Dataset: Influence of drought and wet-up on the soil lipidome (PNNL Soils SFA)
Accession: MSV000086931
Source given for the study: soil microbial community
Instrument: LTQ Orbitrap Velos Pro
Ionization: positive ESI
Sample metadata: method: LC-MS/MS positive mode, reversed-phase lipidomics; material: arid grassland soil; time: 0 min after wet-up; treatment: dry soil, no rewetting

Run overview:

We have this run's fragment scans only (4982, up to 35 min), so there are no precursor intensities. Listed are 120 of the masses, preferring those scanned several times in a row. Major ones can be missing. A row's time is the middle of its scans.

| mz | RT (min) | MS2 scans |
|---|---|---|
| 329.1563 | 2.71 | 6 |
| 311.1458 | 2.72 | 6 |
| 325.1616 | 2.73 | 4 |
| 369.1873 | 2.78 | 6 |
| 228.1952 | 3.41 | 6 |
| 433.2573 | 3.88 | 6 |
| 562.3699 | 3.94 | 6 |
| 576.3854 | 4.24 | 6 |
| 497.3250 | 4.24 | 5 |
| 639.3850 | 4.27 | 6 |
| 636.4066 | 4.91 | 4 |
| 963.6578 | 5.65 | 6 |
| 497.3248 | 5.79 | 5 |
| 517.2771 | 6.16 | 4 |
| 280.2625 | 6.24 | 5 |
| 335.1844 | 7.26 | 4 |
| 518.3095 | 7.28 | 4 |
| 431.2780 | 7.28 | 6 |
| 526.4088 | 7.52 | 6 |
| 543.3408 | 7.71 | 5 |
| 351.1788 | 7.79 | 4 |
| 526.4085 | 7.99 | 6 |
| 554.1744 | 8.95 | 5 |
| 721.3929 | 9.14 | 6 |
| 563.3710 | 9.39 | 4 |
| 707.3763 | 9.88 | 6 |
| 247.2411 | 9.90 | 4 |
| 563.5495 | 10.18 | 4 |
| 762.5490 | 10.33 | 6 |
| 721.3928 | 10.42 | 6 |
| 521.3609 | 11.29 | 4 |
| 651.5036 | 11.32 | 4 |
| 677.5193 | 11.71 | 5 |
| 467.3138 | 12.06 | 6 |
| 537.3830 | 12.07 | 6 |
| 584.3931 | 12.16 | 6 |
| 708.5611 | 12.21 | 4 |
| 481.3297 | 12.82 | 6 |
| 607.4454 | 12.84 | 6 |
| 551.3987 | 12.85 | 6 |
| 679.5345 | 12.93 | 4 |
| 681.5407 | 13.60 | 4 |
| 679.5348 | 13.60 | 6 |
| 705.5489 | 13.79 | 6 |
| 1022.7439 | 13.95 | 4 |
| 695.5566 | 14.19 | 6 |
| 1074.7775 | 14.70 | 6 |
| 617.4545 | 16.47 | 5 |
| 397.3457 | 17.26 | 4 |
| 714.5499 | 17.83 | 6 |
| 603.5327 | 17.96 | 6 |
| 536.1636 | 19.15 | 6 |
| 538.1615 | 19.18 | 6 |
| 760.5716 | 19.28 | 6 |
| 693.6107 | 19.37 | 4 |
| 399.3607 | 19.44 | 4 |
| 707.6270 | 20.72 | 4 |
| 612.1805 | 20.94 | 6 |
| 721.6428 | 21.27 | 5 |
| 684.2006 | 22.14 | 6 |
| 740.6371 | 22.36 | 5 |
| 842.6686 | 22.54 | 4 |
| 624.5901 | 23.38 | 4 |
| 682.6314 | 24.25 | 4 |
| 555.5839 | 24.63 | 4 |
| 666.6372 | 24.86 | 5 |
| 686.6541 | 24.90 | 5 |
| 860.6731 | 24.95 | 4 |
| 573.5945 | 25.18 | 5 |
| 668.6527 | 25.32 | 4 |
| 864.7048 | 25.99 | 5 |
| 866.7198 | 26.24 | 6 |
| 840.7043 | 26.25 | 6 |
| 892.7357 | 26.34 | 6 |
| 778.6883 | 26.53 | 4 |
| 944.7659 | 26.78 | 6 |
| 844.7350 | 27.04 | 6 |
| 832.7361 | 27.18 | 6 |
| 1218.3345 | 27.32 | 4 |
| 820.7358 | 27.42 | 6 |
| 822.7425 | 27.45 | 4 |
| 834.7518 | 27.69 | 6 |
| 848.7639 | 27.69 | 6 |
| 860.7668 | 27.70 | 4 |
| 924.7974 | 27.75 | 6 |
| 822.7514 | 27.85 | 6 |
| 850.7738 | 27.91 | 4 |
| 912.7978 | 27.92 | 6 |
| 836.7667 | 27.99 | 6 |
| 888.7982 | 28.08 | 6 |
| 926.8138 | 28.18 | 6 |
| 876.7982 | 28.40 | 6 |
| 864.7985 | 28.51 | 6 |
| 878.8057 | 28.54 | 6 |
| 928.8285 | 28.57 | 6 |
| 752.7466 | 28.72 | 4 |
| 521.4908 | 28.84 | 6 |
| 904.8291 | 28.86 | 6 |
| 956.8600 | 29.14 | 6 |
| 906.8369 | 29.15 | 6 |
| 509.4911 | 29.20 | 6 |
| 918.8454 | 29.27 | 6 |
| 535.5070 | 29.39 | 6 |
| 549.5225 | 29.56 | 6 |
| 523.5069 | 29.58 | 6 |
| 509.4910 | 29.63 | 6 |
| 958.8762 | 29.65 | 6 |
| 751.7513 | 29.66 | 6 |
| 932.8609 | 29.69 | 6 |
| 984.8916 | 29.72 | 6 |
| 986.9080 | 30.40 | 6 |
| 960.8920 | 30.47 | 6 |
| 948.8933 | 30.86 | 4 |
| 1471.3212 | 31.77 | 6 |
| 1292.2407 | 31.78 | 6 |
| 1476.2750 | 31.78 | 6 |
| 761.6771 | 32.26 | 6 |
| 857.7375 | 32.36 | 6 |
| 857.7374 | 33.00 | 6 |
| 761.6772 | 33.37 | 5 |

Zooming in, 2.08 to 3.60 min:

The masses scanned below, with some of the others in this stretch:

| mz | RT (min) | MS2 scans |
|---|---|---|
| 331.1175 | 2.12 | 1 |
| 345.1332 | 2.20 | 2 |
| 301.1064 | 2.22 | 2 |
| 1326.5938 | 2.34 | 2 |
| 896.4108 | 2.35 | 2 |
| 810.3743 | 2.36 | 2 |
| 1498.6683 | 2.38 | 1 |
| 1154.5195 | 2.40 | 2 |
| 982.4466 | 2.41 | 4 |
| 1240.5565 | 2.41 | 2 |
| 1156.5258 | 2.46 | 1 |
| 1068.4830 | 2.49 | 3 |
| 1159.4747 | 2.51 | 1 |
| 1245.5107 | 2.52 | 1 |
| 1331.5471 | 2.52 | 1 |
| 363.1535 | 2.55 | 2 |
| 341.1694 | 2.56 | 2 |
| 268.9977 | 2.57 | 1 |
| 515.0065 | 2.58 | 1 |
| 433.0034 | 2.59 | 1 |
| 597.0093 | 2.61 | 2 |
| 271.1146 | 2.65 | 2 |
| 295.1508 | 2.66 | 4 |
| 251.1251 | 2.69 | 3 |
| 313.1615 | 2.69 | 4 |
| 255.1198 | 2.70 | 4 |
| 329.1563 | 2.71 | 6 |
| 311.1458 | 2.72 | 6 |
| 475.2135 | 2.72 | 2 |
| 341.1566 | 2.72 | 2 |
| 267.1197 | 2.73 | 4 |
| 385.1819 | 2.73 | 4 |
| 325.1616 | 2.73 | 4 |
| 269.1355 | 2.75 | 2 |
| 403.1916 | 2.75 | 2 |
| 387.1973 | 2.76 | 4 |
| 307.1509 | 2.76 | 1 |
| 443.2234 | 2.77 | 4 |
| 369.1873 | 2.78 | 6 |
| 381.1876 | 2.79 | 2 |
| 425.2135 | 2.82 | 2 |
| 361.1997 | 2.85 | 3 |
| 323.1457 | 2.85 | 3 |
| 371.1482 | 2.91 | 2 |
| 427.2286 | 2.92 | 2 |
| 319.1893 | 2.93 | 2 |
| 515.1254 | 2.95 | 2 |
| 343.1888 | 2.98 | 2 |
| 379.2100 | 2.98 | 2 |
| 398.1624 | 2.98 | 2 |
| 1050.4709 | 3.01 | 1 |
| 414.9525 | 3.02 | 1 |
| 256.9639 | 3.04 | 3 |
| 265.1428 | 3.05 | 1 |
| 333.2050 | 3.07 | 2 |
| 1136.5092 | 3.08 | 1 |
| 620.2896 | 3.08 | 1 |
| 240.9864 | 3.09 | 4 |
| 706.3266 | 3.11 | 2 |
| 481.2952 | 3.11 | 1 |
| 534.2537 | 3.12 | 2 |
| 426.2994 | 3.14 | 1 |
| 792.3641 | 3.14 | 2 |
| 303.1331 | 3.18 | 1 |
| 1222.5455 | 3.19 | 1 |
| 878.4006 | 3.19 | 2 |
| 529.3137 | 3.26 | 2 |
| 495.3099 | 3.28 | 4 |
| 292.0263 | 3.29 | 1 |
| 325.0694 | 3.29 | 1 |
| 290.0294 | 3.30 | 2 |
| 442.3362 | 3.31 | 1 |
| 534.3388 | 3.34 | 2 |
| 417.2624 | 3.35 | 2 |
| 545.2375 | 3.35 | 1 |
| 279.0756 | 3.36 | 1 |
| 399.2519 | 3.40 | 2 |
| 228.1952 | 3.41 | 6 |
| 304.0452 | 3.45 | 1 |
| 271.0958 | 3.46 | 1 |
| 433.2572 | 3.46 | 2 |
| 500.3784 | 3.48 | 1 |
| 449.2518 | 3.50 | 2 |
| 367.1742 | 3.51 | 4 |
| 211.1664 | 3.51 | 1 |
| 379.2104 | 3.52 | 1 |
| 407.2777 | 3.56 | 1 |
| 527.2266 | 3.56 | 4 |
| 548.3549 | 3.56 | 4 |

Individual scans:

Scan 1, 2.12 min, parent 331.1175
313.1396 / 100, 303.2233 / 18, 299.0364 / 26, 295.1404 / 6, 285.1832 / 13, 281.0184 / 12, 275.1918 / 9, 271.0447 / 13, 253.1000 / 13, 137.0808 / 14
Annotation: Tentative composition C18H19O6+. This scan alone may not settle the call. Some main peaks are unassigned, so the spectrum may be mixed.

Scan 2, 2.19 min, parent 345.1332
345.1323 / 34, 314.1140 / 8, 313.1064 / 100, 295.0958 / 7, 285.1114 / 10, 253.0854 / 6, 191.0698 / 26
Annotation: Ion formula C19H21O6+; adduct and structure open. (p = 0.99).
Peak assignments: 191.0698: C11H11O3+; 253.0854: C16H13O3+; 285.1114: C17H17O4+; 295.0958: C18H15O4+; 313.1064: C18H17O5+; 345.1323: C19H21O6+ precursor

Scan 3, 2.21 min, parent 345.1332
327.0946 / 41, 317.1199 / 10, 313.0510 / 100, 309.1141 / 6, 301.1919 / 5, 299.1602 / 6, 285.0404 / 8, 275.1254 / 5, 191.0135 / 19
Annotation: Ion formula C19H21O6+; adduct and structure open. This scan alone may not settle the call. Some main peaks are unassigned, so the spectrum may be mixed.

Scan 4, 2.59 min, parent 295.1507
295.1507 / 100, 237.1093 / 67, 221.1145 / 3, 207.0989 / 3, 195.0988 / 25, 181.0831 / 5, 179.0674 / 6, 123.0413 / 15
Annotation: Likely formula C14H24O5 ([M+Na]+, ion C14H24NaO5+). (p = 0.72).
Peak assignments: 123.0413: C5H8NaO2+; 179.0674: C8H12NaO3+; 181.0831: C8H14NaO3+; 195.0988: C9H16NaO3+; 207.0989: C10H16NaO3+; 221.1145: C11H18NaO3+; 237.1093: C11H18NaO4+; 295.1507: C14H24NaO5+ precursor

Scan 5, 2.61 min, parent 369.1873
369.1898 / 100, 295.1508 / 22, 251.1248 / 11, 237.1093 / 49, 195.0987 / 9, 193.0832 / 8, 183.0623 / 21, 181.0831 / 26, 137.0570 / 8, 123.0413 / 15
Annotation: Candidate ion formulas, none certain: C17H30NaO7+, score 0.16.

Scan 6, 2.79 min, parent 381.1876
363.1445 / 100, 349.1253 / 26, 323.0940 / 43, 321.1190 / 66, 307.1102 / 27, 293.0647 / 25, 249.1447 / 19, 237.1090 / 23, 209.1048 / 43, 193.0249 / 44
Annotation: Ion formula C18H30NaO7+; adduct and structure open. This scan alone may not settle the call. Some main peaks are unassigned, so the spectrum may be mixed.

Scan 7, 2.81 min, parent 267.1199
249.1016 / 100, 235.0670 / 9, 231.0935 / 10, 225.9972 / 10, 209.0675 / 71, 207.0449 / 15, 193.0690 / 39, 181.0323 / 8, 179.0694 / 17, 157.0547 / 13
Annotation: Tentative composition C12H20NaO5+. This scan alone may not settle the call. Some main peaks are unassigned, so the spectrum may be mixed.

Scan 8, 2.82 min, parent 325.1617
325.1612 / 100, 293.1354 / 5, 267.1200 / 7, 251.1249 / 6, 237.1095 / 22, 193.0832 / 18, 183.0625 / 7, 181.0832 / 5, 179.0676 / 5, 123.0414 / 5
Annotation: Neutral losses: CH4O to 293.1354.

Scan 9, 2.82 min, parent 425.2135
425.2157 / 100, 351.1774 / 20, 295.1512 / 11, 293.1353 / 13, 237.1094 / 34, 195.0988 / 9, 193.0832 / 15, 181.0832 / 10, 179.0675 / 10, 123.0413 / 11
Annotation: Likely formula C20H34O8 ([M+Na]+, ion C20H34NaO8+). (p = 0.90).
Peak assignments: 123.0413: C5H8NaO2+; 179.0675: C8H12NaO3+; 181.0832: C8H14NaO3+; 193.0832: C9H14NaO3+; 195.0988: C9H16NaO3+; 237.1094: C11H18NaO4+; 293.1353: C14H22NaO5+; 295.1512: C14H24NaO5+; 351.1774: C17H28NaO6+; 425.2157: C20H34NaO8+ precursor

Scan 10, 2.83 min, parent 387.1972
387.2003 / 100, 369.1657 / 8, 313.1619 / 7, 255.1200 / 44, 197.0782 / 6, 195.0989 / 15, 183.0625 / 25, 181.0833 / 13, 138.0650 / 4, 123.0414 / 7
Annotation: Candidate ion formulas, none certain: C17H32NaO8+, score 0.25.

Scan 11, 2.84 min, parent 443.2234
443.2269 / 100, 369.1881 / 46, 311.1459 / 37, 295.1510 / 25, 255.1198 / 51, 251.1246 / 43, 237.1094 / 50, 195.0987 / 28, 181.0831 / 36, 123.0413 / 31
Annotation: Candidate ion formulas, none certain: C20H36NaO9+, score 0.30.

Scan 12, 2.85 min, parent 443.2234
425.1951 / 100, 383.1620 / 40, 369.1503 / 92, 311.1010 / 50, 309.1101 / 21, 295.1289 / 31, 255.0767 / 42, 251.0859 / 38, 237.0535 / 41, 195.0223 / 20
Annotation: Tentative composition C20H36NaO9+. This scan alone may not settle the call. Some main peaks are unassigned, so the spectrum may be mixed.

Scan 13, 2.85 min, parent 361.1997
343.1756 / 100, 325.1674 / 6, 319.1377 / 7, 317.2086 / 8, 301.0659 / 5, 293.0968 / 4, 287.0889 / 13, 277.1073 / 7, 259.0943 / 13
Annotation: Tentative composition C21H29O5+. Some main peaks are unassigned, so the spectrum may be mixed.

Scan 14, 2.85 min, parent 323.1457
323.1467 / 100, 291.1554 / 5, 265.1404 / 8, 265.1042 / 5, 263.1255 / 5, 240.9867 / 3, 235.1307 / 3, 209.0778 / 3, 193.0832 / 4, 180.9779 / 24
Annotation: Tentative composition C15H24NaO6+.

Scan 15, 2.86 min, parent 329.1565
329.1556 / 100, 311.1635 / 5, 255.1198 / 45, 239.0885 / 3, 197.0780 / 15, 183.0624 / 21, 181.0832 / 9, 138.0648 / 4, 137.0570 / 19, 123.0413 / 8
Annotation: Tentative composition C14H26NaO7+. Another ion of the same compound would help confirm this. (p = 0.70).
Peak assignments: 123.0413: C5H8NaO2+; 137.0570: C6H10NaO2+; 181.0832: C8H14NaO3+; 183.0624: C7H12NaO4+; 197.0780: C8H14NaO4+; 239.0885: C10H16NaO5+; 255.1198: C11H20NaO5+; 329.1556: C14H26NaO7+ precursor

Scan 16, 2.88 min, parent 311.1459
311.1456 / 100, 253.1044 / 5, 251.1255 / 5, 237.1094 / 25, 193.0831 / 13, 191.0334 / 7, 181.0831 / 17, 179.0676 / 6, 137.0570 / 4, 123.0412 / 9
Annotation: Likely formula C14H24O6 ([M+Na]+, ion C14H24NaO6+). (p = 0.83).
Peak assignments: 123.0412: C5H8NaO2+; 137.0570: C6H10NaO2+; 179.0676: C8H12NaO3+; 181.0831: C8H14NaO3+; 193.0831: C9H14NaO3+; 237.1094: C11H18NaO4+; 251.1255: C12H20NaO4+; 253.1044: C11H18NaO5+; 311.1456: C14H24NaO6+ precursor

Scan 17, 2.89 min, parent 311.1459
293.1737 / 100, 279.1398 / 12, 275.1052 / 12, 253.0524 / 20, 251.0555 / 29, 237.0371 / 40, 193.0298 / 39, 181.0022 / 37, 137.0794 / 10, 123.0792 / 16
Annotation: Tentative composition C14H24NaO6+. This scan alone may not settle the call. Some main peaks are unassigned, so the spectrum may be mixed.

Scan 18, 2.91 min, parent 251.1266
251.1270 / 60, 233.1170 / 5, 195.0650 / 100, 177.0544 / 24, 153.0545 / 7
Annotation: Tentative composition C14H19O4+. This scan alone may not settle the call. (p = 0.82).
Peak assignments: 153.0545: C8H9O3+; 177.0544: C10H9O3+; 195.0650: C10H11O4+; 233.1170: C14H17O3+; 251.1270: C14H19O4+ precursor

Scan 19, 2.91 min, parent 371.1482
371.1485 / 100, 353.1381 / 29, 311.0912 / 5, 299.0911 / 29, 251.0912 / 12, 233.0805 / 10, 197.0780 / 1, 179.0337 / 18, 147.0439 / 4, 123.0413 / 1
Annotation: Likely formula C21H22O6 ([M+H]+, ion C21H23O6+). (p = 0.97).
Peak assignments: 147.0439: C9H7O2+; 179.0337: C9H7O4+; 233.0805: C13H13O4+; 251.0912: C13H15O5+; 299.0911: C17H15O5+; 311.0912: C18H15O5+; 353.1381: C21H21O5+; 371.1485: C21H23O6+ precursor

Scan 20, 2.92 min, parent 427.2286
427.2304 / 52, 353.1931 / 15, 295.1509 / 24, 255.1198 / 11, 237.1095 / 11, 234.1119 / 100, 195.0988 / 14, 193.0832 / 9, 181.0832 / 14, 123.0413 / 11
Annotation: Unknown.

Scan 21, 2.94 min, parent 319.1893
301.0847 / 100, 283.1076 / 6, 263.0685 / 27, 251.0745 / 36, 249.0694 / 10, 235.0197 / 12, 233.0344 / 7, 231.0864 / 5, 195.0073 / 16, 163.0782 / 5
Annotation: Ion formula C19H27O4+; adduct and structure open. This scan alone may not settle the call. Some main peaks are unassigned, so the spectrum may be mixed.

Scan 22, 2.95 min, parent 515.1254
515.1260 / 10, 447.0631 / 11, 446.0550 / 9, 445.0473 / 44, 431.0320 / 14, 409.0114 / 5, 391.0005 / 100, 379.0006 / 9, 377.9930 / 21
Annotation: Candidate ion formulas, none certain: C22H24N2NaO11+, score 0.27. Neutral losses: C5H8 to 447.0631.

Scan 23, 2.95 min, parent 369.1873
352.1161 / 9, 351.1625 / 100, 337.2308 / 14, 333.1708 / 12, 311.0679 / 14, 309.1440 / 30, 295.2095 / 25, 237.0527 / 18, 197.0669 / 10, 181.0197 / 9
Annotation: Tentative composition C17H30NaO7+. This scan alone may not settle the call. Some main peaks are unassigned, so the spectrum may be mixed.

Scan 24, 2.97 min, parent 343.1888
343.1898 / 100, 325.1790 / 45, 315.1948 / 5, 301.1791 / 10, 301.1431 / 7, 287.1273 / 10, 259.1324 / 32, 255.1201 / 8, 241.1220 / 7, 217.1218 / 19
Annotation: Ion formula C21H27O4+; adduct and structure open. (p = 0.99).
Peak assignments: 217.1218: C14H17O2+; 241.1220: C16H17O2+; 259.1324: C16H19O3+; 287.1273: C17H19O4+; 301.1431: C18H21O4+; 301.1791: C19H25O3+; 315.1948: C20H27O3+; 325.1790: C21H25O3+; 343.1898: C21H27O4+ precursor

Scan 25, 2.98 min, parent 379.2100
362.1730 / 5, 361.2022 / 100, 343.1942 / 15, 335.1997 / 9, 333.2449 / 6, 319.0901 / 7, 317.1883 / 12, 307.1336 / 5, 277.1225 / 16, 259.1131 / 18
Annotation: Likely formula C21H30O6 ([M+H]+, ion C21H31O6+).

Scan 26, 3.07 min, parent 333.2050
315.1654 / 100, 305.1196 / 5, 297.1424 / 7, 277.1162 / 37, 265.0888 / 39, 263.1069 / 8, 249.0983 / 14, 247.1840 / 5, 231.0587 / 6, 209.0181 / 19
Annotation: Ion formula C20H29O4+; adduct and structure open. This scan alone may not settle the call. Some main peaks are unassigned, so the spectrum may be mixed.

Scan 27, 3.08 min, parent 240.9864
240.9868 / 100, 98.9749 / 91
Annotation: Reads as inorganic or metal-containing ion. (p = 0.80)

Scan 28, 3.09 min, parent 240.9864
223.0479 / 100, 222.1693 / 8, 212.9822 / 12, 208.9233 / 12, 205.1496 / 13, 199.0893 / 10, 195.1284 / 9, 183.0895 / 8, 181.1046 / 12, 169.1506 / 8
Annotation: Reads as inorganic or metal-containing ion. This scan alone may not settle the call. (p = 0.78)

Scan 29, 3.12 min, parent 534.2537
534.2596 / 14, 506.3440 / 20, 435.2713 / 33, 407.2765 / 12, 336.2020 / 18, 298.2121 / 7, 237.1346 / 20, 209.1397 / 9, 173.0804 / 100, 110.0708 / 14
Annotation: Low-mass fragments fit 173.0804 C8H13O4+, 110.0708 C5H8N3+.

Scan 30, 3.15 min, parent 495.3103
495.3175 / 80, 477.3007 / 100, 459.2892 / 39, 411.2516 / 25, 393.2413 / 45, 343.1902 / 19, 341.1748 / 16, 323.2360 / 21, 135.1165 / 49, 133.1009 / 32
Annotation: Neutral losses: H2O to 477.3007, 2 H2O to 459.2892. Low-mass fragments fit 135.1165 C10H15+, 133.1009 C10H13+.

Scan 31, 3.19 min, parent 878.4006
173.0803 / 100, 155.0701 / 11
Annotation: Tentative composition C40H64NO20+. (p = 0.68).
Peak assignments: 155.0701: C8H11O3+; 173.0803: C8H13O4+

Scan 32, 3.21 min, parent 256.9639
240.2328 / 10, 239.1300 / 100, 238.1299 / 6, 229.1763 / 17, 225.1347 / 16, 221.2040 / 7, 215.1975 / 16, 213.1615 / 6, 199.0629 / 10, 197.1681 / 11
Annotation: Reads as inorganic or metal-containing ion. This scan alone may not settle the call. (p = 0.78)

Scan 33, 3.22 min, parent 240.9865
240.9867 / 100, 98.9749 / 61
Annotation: Reads as inorganic or metal-containing ion. (p = 0.80)

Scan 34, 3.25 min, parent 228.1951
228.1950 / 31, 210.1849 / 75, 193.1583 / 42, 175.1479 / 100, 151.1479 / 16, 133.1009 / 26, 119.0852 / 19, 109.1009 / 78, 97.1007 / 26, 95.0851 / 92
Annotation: Ion formula C13H26NO2+; adduct and structure open. (p = 1.00).
Peak assignments: 95.0851: C7H11+; 97.1007: C7H13+; 109.1009: C8H13+; 119.0852: C9H11+; 133.1009: C10H13+; 151.1479: C11H19+; 175.1479: C13H19+; 193.1583: C13H21O+; 210.1849: C13H24NO+; 228.1950: C13H26NO2+ precursor

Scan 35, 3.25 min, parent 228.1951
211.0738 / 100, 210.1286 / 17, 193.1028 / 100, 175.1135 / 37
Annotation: Ion formula C13H26NO2+; adduct and structure open. This scan alone may not settle the call. Some main peaks are unassigned, so the spectrum may be mixed.

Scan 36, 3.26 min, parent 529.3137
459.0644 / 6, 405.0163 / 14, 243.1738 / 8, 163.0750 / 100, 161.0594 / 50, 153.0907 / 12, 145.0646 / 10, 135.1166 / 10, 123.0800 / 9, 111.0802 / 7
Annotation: Candidate ion formulas, none certain: C31H45O7+, score 0.76. Under C31H45O7+: fragments: 243.1738 C17H23O+, 163.0750 C10H11O2+, 161.0594 C10H9O2+, 153.0907 C9H13O2+, 145.0646 C10H9O+, 135.1166 C10H15+, 123.0800 C8H11O+, 111.0802 C7H11O+.

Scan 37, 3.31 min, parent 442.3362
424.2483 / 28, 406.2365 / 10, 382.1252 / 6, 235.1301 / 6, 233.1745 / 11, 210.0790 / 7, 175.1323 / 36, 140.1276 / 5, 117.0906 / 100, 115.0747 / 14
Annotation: Likely PPG (7), CC(O)COC(C)COC(C)COC(C)COC(C)COC(C)COC(C)CO (C21H44O8, [M+NH4]+). (p = 0.74). Class: Organooxygen compounds.
Peak assignments: 115.0747: C6H11O2+; 117.0906: C6H13O2+; 175.1323: C9H19O3+; 233.1745: C12H25O4+
Candidates for C21H44O8 [M+NH4]+, with the chance of each: PPG (7), CC(O)COC(C)COC(C)COC(C)COC(C)COC(C)COC(C)CO 74%; none of these 26%

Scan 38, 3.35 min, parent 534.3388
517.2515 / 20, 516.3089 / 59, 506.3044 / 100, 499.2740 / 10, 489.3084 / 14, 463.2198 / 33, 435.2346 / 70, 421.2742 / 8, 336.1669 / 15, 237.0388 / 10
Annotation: Tentative composition C26H44N7O5+. This scan alone may not settle the call.

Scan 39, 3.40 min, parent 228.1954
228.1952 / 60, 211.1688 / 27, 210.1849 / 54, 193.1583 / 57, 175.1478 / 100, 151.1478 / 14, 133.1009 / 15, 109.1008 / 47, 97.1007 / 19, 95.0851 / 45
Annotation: Ion formula C13H26NO2+; adduct and structure open. (p = 1.00). Class: Fatty Acyls.
Peak assignments: 95.0851: C7H11+; 97.1007: C7H13+; 109.1008: C8H13+; 133.1009: C10H13+; 151.1478: C11H19+; 175.1478: C13H19+; 193.1583: C13H21O+; 210.1849: C13H24NO+; 211.1688: C13H23O2+; 228.1952: C13H26NO2+ precursor

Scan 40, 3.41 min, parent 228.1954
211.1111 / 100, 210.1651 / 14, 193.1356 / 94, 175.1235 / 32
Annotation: Tentative composition C13H26NO2+. This scan alone may not settle the call. Some main peaks are unassigned, so the spectrum may be mixed.

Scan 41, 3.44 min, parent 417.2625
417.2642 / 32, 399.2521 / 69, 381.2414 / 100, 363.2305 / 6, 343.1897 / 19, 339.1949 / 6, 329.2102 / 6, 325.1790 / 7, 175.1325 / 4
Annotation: Likely formula C25H36O5 ([M+H]+, ion C25H37O5+). (p = 0.95).
Peak assignments: 175.1325: C9H19O3+; 329.2102: C21H29O3+; 339.1949: C22H27O3+; 343.1897: C21H27O4+; 363.2305: C25H31O2+; 381.2414: C25H33O3+; 399.2521: C25H35O4+; 417.2642: C25H37O5+ precursor
Candidates for C25H36O5 [M+H]+, with the chance of each: CC(C)=CCC12CC3C(CC(C(C)(C)O)C3(C)C)(C(=O)C(C(=O)C(C)C)C1=O)C2=O 31%; Bipolarin D, CC(C)=CC1CC(C)C2(CCC3(C)CC4C(C(=O)CC4(C)O)C(C(=O)O)=CCC32)O1 3%; none of these 66%

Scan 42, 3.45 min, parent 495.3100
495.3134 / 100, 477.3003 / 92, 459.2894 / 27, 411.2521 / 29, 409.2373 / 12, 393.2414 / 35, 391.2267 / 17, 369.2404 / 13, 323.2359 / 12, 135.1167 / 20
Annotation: Neutral losses: H2O to 477.3003, 2 H2O to 459.2894. Low-mass fragments fit 135.1167 C10H15+.

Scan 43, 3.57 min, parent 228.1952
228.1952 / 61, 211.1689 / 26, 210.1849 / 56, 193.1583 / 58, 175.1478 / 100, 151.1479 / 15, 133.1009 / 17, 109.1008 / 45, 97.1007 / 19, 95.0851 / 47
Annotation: Ion formula C13H26NO2+; adduct and structure open. (p = 1.00). Class: Fatty Acyls.
Peak assignments: 95.0851: C7H11+; 97.1007: C7H13+; 109.1008: C8H13+; 133.1009: C10H13+; 151.1479: C11H19+; 175.1478: C13H19+; 193.1583: C13H21O+; 210.1849: C13H24NO+; 211.1689: C13H23O2+; 228.1952: C13H26NO2+ precursor

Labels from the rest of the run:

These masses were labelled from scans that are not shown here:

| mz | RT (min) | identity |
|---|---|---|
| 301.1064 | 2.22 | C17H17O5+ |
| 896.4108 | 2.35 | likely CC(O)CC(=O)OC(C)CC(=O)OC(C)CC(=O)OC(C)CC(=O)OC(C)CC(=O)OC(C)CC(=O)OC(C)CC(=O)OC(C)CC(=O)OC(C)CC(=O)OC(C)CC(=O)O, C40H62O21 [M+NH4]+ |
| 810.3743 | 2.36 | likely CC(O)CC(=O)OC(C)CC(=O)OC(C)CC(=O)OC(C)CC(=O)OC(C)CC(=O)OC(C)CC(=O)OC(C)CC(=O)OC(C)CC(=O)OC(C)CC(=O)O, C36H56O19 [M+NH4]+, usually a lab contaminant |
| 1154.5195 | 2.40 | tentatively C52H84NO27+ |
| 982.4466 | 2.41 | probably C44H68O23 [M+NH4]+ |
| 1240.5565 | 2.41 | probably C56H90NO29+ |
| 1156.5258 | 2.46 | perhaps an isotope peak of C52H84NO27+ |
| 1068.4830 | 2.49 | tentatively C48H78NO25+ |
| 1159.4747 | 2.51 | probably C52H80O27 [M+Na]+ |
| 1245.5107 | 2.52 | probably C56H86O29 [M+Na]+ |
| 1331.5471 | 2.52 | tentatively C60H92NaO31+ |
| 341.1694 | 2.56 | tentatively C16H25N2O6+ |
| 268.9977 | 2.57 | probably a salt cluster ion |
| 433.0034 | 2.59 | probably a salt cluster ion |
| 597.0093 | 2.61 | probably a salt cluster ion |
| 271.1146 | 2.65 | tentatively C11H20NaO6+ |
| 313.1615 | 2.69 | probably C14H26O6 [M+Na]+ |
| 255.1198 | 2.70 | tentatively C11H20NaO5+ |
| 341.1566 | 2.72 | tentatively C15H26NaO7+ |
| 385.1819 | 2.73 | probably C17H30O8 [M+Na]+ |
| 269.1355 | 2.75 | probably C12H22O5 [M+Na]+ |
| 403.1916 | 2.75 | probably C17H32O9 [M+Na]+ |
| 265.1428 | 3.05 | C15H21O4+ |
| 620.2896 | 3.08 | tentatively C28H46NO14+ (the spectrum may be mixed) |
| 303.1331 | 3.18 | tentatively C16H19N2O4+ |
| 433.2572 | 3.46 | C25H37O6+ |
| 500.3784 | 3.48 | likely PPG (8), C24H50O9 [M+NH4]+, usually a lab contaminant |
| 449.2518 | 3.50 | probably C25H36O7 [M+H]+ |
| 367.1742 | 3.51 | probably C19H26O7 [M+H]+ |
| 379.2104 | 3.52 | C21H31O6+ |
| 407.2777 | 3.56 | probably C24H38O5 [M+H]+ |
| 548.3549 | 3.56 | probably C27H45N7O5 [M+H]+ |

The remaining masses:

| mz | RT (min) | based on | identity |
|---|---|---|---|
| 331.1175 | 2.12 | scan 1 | tentatively C18H19O6+ (the spectrum may be mixed) |
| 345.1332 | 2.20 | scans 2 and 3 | C19H21O6+ |
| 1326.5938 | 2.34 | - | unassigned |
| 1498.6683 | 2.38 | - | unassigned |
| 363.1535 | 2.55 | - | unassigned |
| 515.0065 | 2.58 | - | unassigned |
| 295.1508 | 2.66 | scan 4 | probably C14H24O5 [M+Na]+ |
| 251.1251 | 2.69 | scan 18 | tentatively C14H19O4+ |
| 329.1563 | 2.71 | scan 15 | tentatively C14H26NaO7+ |
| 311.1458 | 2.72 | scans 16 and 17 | probably C14H24O6 [M+Na]+ |
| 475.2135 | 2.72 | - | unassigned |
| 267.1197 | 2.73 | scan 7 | tentatively C12H20NaO5+ (the spectrum may be mixed) |
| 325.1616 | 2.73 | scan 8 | unassigned |
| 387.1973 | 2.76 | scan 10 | unassigned |
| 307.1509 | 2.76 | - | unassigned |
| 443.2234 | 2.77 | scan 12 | tentatively C20H36NaO9+ (the spectrum may be mixed) |
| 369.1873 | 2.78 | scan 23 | tentatively C17H30NaO7+ (the spectrum may be mixed) |
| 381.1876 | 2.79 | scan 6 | probably C18H30NaO7+ (the spectrum may be mixed) |
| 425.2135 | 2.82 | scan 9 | probably C20H34O8 [M+Na]+ |
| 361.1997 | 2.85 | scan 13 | tentatively C21H29O5+ (the spectrum may be mixed) |
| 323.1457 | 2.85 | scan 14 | tentatively C15H24NaO6+ |
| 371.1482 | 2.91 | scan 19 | probably C21H22O6 [M+H]+ |
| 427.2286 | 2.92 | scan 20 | unassigned |
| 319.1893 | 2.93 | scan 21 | probably C19H27O4+ (the spectrum may be mixed) |
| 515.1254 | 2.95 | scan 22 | unassigned |
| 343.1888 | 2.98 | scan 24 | C21H27O4+ |
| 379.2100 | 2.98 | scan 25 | probably C21H30O6 [M+H]+ |
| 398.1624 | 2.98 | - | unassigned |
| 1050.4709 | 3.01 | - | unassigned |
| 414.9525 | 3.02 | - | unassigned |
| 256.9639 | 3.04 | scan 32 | probably an inorganic or metal-containing ion |
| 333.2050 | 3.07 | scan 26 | probably C20H29O4+ (the spectrum may be mixed) |
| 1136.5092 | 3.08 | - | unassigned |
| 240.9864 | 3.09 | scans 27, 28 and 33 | probably an inorganic or metal-containing ion |
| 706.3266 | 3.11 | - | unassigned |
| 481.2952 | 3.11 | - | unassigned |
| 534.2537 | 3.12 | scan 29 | unassigned |
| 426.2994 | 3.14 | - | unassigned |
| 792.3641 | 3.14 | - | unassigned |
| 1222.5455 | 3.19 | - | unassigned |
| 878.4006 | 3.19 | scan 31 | tentatively C40H64NO20+ |
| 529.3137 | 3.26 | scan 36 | unassigned |
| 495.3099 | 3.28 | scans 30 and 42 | unassigned |
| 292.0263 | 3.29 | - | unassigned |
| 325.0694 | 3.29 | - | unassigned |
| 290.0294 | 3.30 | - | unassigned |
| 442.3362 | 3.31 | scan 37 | likely PPG (7), C21H44O8 [M+NH4]+, usually a lab contaminant |
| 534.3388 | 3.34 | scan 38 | tentatively C26H44N7O5+ |
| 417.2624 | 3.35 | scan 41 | probably C25H36O5 [M+H]+ |
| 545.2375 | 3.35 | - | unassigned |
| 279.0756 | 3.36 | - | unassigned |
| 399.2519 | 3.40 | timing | probably [M+H-H2O]+ of the molecule that gives 417.2624 (C25H36O5) |
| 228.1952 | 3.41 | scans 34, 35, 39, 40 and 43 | C13H26NO2+ |
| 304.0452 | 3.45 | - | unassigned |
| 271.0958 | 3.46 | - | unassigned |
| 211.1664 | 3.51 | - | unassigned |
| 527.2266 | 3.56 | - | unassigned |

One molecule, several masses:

- At 3.35 min, 2 masses probably come from one molecule, C25H36O5: 417.2624 [M+H]+ and 399.2519 [M+H-H2O]+.